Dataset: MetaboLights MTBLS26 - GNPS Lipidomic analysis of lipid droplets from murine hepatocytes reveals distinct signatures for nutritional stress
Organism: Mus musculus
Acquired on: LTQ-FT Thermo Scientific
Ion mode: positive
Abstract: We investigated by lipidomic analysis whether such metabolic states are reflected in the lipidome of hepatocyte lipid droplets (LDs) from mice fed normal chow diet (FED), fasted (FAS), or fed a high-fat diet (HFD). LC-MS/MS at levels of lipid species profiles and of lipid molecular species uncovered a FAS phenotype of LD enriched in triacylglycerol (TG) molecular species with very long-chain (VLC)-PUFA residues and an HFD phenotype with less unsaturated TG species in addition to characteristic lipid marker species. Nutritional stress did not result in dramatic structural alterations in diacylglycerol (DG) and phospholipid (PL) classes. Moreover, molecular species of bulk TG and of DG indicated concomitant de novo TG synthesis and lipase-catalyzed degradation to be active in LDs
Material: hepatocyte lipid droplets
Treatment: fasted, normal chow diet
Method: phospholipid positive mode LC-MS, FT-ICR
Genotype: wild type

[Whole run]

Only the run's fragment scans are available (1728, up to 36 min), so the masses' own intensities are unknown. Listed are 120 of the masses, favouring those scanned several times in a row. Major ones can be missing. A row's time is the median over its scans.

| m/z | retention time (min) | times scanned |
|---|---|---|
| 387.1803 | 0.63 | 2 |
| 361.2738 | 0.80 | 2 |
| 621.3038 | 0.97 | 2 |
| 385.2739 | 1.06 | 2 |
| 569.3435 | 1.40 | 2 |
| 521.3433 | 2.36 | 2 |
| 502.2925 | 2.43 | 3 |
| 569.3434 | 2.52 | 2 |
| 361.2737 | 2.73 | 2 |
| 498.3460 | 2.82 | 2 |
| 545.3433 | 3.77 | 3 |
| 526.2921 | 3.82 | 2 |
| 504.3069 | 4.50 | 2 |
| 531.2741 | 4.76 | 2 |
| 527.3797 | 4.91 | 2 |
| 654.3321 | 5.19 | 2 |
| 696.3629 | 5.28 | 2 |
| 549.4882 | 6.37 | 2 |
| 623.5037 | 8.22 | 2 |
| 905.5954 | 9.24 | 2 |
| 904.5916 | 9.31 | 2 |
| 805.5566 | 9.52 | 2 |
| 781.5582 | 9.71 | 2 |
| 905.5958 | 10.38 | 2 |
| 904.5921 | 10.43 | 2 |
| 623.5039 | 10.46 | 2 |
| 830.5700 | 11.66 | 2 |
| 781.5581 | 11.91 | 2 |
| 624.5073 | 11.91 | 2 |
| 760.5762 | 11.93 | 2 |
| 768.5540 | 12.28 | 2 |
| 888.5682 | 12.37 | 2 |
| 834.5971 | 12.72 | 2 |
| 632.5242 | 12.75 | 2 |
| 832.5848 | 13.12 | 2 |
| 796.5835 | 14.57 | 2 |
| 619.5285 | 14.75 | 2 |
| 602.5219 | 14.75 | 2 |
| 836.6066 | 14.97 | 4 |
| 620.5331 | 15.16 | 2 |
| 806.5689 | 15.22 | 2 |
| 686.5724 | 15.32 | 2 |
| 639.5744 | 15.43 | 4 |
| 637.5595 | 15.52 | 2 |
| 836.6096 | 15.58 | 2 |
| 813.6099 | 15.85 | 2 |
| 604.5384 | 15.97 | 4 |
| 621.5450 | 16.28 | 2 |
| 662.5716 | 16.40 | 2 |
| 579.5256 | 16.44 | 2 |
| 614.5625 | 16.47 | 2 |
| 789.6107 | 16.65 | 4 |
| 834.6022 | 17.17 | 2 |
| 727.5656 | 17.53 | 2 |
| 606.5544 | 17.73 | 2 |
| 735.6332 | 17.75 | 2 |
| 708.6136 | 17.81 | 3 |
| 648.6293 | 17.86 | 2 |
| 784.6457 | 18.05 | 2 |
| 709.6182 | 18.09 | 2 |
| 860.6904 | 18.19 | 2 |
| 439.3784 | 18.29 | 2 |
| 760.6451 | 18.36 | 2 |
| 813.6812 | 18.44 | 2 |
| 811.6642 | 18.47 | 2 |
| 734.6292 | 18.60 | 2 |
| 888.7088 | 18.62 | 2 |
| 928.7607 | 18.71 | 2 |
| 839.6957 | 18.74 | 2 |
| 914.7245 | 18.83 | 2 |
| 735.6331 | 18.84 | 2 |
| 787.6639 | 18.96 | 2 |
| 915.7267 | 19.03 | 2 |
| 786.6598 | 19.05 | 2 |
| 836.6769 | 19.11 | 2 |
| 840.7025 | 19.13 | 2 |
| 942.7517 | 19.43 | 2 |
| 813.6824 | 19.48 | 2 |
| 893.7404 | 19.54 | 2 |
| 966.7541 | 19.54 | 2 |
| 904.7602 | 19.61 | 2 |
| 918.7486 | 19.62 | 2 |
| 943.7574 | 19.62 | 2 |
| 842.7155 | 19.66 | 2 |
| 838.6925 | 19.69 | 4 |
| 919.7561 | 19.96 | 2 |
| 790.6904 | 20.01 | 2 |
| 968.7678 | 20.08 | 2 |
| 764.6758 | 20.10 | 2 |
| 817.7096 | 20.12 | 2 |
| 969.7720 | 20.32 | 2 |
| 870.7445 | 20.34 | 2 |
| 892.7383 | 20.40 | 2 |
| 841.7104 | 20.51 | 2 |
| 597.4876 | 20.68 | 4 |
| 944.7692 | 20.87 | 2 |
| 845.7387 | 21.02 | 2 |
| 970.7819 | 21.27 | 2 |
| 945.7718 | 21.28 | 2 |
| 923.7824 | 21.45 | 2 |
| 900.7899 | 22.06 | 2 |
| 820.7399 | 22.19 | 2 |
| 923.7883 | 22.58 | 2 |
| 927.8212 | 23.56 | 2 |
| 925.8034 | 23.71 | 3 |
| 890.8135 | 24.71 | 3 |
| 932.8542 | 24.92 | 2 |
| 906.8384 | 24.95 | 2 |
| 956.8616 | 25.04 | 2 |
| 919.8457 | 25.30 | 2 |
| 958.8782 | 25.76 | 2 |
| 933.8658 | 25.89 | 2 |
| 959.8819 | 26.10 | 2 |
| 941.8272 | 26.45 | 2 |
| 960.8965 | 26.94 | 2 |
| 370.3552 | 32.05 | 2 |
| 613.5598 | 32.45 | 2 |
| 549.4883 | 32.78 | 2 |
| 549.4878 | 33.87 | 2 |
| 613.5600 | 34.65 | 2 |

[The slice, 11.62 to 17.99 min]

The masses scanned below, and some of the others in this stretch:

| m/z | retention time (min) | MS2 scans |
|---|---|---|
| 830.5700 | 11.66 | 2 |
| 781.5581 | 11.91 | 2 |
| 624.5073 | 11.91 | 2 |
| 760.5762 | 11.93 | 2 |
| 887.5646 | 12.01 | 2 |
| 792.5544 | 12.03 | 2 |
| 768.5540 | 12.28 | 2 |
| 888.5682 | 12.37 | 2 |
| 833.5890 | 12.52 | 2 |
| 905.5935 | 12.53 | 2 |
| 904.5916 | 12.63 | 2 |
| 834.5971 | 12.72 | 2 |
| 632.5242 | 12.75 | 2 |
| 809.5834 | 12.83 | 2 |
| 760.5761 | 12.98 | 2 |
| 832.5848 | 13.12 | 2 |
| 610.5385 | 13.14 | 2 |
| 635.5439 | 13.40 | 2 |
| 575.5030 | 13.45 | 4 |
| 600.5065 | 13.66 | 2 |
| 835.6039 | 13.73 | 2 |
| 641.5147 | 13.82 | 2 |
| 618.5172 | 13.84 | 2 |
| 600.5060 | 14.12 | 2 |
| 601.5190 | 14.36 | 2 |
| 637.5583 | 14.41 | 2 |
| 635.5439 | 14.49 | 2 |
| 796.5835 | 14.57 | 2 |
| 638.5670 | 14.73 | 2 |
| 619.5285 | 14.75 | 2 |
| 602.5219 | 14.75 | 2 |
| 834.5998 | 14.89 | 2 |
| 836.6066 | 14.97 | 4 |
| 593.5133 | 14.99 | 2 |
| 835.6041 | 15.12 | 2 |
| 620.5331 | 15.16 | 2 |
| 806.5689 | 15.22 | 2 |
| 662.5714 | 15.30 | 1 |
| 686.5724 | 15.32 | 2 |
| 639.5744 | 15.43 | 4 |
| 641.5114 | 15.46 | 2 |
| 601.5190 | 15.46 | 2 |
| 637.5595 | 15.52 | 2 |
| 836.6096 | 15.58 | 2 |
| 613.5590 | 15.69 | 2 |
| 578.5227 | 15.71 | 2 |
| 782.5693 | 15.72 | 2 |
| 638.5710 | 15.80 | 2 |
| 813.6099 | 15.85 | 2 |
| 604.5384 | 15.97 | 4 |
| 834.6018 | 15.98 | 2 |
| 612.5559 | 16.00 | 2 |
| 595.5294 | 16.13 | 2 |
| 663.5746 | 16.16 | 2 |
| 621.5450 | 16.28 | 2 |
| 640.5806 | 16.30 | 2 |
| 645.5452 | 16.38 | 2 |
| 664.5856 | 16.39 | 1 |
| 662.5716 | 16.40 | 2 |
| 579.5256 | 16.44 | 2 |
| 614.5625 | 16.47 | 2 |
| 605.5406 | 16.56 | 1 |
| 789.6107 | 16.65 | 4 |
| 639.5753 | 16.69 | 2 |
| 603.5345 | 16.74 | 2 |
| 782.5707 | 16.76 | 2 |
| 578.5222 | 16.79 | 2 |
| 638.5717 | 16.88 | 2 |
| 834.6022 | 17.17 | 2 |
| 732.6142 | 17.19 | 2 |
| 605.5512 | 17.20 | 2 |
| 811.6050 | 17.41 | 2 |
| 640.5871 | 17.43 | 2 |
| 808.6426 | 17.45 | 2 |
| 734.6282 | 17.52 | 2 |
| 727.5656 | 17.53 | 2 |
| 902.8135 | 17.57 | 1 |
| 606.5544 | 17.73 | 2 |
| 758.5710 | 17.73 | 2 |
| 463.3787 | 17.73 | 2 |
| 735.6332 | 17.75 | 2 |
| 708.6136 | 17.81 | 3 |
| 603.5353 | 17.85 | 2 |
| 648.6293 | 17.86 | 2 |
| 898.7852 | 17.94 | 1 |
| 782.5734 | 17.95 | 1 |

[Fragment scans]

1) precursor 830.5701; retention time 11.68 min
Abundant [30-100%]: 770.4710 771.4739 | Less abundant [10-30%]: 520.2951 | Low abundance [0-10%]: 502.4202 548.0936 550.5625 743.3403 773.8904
Best ion formula, uncertain: C48H81NO8P+. Some main peaks are unassigned, so the spectrum may be mixed.

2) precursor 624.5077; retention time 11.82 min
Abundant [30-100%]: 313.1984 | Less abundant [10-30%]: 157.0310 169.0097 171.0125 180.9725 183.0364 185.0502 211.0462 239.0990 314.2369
Best ion formula, uncertain: C41H67O4+. The selected precursor is its M+1 isotope peak.

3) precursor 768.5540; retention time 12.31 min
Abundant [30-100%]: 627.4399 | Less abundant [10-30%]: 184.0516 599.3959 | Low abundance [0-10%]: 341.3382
Best ion formula, uncertain: C43H79NO8P+. This scan alone may not settle the call.
Peak assignments: 627.4399 C35H64O7P+; 341.3382 C22H45O2+

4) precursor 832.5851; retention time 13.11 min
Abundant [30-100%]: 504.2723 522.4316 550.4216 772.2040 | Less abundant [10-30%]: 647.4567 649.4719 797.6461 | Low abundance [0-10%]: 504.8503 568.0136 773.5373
Tentatively the lipid PC 38:4 (C46H84NO8P, [M+Na]+). This ion alone may not settle the call.

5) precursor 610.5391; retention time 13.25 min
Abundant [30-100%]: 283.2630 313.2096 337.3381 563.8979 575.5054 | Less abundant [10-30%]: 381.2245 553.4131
Best ion formula, uncertain: C37H72NO5+. Some main peaks are unassigned, so the spectrum may be mixed.

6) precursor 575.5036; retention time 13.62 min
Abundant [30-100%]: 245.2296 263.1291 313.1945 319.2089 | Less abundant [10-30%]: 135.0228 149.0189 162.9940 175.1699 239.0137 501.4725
Best ion formula, uncertain: C37H67O4+. Some main peaks are unassigned, so the spectrum may be mixed.

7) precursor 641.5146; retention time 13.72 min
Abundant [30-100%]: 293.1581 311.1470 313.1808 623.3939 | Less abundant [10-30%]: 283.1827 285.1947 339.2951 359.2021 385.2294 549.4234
Best ion formula, uncertain: C39H70NaO5+. This ion alone may not settle the call. Some main peaks are unassigned, so the spectrum may be mixed.

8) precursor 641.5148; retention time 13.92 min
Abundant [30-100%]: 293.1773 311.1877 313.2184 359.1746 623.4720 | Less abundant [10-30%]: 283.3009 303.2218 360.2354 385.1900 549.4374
Best ion formula, uncertain: C39H70NaO5+.
Peak assignments: 313.2184 C21H29O2+; 311.1877 C17H27O5+; 293.1773 C17H25O4+; 283.3009 C19H39O+

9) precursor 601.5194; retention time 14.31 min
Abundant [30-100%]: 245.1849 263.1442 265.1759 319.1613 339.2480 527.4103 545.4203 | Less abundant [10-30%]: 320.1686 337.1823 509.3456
Best ion formula, uncertain: C39H69O4+. Some main peaks are unassigned, so the spectrum may be mixed.

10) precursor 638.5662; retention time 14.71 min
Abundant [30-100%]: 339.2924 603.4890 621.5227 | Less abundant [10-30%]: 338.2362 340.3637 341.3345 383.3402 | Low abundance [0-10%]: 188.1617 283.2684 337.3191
Best ion formula, uncertain: C39H76NO5+. Some main peaks are unassigned, so the spectrum may be mixed.

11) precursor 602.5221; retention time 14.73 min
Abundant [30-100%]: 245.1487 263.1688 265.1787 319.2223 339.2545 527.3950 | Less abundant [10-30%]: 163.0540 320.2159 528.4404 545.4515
Best ion formula, uncertain: C39H69O4+. The selected precursor is its M+1 isotope peak.

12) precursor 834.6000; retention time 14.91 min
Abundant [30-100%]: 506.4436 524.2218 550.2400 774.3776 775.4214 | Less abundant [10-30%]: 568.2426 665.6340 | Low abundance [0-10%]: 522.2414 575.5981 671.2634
Best ion formula, uncertain: C46H86NNaO8P+. This ion alone may not settle the call. Some main peaks are unassigned, so the spectrum may be mixed.

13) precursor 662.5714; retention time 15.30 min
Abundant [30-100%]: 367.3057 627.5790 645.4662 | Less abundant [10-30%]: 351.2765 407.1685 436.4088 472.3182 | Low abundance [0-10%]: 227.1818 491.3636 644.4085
Best ion formula, uncertain: C41H76NO5+. Some main peaks are unassigned, so the spectrum may be mixed.

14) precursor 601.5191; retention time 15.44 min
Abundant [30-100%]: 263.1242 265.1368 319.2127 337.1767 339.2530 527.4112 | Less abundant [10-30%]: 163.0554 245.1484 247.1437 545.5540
Best ion formula, uncertain: C39H69O4+. Some main peaks are unassigned, so the spectrum may be mixed.

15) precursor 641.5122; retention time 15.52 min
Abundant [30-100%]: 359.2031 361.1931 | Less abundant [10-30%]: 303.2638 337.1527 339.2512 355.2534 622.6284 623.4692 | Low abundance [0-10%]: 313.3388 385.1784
Best ion formula, uncertain: C41H69O5+. This ion alone may not settle the call. Some main peaks are unassigned, so the spectrum may be mixed.

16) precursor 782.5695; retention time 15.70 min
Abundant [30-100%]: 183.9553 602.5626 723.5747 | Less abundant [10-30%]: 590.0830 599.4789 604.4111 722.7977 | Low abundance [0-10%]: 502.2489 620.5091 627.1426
Best ion formula, uncertain: C44H81NO8P+.

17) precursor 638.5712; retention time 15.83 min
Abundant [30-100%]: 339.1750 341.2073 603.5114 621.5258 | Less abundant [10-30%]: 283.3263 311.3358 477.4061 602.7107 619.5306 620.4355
Best ion formula, uncertain: C39H76NO5+. This scan alone may not settle the call. Some main peaks are unassigned, so the spectrum may be mixed.

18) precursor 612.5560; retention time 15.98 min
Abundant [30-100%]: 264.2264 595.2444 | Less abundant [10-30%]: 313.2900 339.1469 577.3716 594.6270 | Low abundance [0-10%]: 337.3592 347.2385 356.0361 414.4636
Best ion formula, uncertain: C37H74NO5+. This scan alone may not settle the call. Some main peaks are unassigned, so the spectrum may be mixed.

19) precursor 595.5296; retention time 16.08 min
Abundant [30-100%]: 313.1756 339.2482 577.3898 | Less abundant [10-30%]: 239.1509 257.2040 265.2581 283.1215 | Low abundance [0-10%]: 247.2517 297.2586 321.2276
Best ion formula, uncertain: C37H71O5+. Some main peaks are unassigned, so the spectrum may be mixed.

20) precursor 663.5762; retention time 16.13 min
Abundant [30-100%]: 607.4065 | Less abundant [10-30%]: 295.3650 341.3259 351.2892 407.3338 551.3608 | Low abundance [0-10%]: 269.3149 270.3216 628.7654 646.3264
Best ion formula, uncertain: C41H76NO5+. The selected precursor is its M+1 isotope peak.

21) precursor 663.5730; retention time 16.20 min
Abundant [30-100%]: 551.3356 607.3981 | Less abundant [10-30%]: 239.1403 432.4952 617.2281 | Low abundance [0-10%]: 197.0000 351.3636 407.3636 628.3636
Best ion formula, uncertain: C41H76NO5+. The selected precursor is its M+1 isotope peak.

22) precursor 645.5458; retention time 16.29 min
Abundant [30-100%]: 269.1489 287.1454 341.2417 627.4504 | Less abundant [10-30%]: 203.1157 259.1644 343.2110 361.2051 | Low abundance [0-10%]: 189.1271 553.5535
Best ion formula, uncertain: C41H73O5+. This ion alone may not settle the call. Some main peaks are unassigned, so the spectrum may be mixed.

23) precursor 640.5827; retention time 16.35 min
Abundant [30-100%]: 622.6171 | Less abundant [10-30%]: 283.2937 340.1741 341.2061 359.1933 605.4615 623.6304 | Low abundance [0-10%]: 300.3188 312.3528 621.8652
Best ion formula, uncertain: C39H78NO5+. This scan alone may not settle the call. Some main peaks are unassigned, so the spectrum may be mixed.

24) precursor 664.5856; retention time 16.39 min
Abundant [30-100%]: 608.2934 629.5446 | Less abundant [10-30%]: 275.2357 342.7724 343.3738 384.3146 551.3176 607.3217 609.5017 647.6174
Best ion formula, uncertain: C41H78NO5+.

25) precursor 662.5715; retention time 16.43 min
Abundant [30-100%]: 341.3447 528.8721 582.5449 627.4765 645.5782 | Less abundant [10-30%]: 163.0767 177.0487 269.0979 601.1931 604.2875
Best ion formula, uncertain: C41H76NO5+. This scan alone may not settle the call. Some main peaks are unassigned, so the spectrum may be mixed.

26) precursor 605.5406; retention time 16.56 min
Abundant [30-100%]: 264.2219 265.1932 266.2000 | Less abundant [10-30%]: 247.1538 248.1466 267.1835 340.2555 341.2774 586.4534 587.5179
Best ion formula, uncertain: C39H71O4+. The selected precursor is its M+2 isotope peak.

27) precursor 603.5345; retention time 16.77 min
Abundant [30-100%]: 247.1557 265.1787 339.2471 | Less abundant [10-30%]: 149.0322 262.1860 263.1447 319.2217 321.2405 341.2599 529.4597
Best ion formula, uncertain: C39H71O4+.

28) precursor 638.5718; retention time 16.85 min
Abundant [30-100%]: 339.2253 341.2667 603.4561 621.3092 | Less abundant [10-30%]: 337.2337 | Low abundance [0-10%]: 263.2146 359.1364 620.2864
Best ion formula, uncertain: C39H76NO5+. This scan alone may not settle the call. Some main peaks are unassigned, so the spectrum may be mixed.

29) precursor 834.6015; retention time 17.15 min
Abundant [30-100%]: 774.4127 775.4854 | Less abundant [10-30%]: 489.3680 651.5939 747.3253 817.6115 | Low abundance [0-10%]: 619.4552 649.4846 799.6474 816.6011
Best ion formula, uncertain: C46H86NNaO8P+. This ion alone may not settle the call. Some main peaks are unassigned, so the spectrum may be mixed.

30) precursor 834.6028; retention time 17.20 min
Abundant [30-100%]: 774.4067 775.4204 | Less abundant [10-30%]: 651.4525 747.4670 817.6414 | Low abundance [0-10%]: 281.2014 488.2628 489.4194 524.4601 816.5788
Best ion formula, uncertain: C46H86NNaO8P+. This ion alone may not settle the call. Some main peaks are unassigned, so the spectrum may be mixed.

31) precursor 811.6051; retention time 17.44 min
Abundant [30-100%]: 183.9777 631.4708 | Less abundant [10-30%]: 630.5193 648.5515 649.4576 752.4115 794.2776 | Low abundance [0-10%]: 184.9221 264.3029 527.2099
Tentatively the lipid PC 38:4 (C46H84NO8P, [M+H]+). The selected precursor is its M+1 isotope peak.

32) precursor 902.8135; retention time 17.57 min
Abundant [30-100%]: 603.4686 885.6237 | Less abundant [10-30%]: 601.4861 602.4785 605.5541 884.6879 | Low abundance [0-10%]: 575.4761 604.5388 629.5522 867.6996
Best ion formula, uncertain: C57H108NO6+. Some main peaks are unassigned, so the spectrum may be mixed.

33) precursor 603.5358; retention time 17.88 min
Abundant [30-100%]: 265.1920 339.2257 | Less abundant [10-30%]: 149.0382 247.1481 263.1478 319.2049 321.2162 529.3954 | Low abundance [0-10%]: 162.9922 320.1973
Best ion formula, uncertain: C39H71O4+. Some main peaks are unassigned, so the spectrum may be mixed.

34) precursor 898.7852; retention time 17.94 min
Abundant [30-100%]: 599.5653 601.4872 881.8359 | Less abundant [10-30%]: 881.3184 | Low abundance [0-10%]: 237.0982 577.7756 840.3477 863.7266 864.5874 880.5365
Best ion formula, uncertain: C57H104NO6+. Some main peaks are unassigned, so the spectrum may be mixed.

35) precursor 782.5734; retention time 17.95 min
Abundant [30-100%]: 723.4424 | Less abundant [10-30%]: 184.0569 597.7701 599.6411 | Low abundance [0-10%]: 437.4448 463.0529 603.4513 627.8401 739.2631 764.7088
Best ion formula, uncertain: C44H81NO8P+. Some main peaks are unassigned, so the spectrum may be mixed.

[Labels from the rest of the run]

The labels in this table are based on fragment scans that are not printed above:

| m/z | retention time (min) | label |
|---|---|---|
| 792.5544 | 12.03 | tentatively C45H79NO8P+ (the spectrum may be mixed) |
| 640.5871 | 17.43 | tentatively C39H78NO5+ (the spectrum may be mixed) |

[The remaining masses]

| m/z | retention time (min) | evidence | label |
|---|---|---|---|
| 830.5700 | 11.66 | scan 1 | tentatively C48H81NO8P+ (the spectrum may be mixed) |
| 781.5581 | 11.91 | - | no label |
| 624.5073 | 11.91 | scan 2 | perhaps an isotope peak of C41H67O4+ |
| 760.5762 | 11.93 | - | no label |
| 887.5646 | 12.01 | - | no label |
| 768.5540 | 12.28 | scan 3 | tentatively C43H79NO8P+ |
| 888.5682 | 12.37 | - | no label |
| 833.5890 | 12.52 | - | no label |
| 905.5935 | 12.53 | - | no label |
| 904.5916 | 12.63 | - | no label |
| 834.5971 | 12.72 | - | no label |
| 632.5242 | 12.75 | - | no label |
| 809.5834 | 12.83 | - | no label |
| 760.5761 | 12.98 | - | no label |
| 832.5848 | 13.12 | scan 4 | tentatively PC 38:4, C46H84NO8P [M+Na]+ |
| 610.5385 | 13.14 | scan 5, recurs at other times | tentatively C37H72NO5+ (the spectrum may be mixed) (perhaps background, or a peak's tail) |
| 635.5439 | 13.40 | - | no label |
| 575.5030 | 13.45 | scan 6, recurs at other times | tentatively C37H67O4+ (the spectrum may be mixed) (perhaps background, or a peak's tail) |
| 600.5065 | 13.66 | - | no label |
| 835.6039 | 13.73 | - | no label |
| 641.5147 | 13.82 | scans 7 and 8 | tentatively C39H70NaO5+ (the spectrum may be mixed) |
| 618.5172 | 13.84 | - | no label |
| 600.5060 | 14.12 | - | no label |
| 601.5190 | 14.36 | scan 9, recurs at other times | tentatively C39H69O4+ (the spectrum may be mixed) (perhaps background, or a peak's tail) |
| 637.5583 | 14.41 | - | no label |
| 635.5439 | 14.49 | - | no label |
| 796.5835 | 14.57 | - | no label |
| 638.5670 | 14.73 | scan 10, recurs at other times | tentatively C39H76NO5+ (the spectrum may be mixed) (perhaps background, or a peak's tail) |
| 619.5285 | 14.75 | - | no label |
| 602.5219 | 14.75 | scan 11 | perhaps an isotope peak of C39H69O4+ |
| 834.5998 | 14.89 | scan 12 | tentatively C46H86NNaO8P+ (the spectrum may be mixed) |
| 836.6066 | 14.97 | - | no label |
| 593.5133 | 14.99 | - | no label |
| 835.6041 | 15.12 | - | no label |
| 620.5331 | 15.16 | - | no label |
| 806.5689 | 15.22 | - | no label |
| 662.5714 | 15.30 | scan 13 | tentatively C41H76NO5+ (the spectrum may be mixed) |
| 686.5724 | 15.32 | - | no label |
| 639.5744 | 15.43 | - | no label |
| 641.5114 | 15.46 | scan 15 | tentatively C41H69O5+ (the spectrum may be mixed) |
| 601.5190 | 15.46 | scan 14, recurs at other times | tentatively C39H69O4+ (the spectrum may be mixed) (perhaps background, or a peak's tail) |
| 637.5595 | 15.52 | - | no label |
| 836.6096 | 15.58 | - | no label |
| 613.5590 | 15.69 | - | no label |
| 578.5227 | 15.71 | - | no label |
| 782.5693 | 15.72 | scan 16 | tentatively C44H81NO8P+ |
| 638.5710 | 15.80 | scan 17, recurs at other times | tentatively C39H76NO5+ (the spectrum may be mixed) (perhaps background, or a peak's tail) |
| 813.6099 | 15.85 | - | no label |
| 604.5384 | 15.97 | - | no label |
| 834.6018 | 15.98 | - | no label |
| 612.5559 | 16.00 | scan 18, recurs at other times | tentatively C37H74NO5+ (the spectrum may be mixed) (perhaps background, or a peak's tail) |
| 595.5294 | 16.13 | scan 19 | tentatively C37H71O5+ (the spectrum may be mixed) |
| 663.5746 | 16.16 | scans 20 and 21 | perhaps an isotope peak of C41H76NO5+ |
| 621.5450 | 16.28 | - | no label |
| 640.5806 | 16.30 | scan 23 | tentatively C39H78NO5+ (the spectrum may be mixed) |
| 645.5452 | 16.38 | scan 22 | tentatively C41H73O5+ (the spectrum may be mixed) |
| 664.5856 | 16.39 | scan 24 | tentatively C41H78NO5+ |
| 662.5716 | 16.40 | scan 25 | tentatively C41H76NO5+ (the spectrum may be mixed) |
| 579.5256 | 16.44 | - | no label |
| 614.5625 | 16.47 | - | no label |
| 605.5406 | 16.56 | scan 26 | perhaps an isotope peak of C39H71O4+ |
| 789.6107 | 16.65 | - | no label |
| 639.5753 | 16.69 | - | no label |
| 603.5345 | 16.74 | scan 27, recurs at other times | tentatively C39H71O4+ (perhaps background, or a peak's tail) |
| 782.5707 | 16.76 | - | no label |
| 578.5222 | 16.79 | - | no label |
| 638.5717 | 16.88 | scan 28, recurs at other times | tentatively C39H76NO5+ (the spectrum may be mixed) (perhaps background, or a peak's tail) |
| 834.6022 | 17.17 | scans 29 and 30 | tentatively C46H86NNaO8P+ (the spectrum may be mixed) |
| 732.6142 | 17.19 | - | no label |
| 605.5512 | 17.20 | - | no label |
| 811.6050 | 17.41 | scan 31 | perhaps an isotope peak of C46H85NO8P+ |
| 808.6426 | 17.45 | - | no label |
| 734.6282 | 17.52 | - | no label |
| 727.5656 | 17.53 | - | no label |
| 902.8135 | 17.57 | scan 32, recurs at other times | tentatively C57H108NO6+ (the spectrum may be mixed) (perhaps background, or a peak's tail) |
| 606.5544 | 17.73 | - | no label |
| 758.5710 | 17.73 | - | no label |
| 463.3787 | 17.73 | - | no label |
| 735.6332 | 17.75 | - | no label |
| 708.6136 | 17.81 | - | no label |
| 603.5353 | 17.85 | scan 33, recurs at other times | tentatively C39H71O4+ (the spectrum may be mixed) (perhaps background, or a peak's tail) |
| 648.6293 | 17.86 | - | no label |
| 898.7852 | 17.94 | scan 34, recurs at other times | tentatively C57H104NO6+ (the spectrum may be mixed) (perhaps background, or a peak's tail) |
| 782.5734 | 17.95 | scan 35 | tentatively C44H81NO8P+ (the spectrum may be mixed) |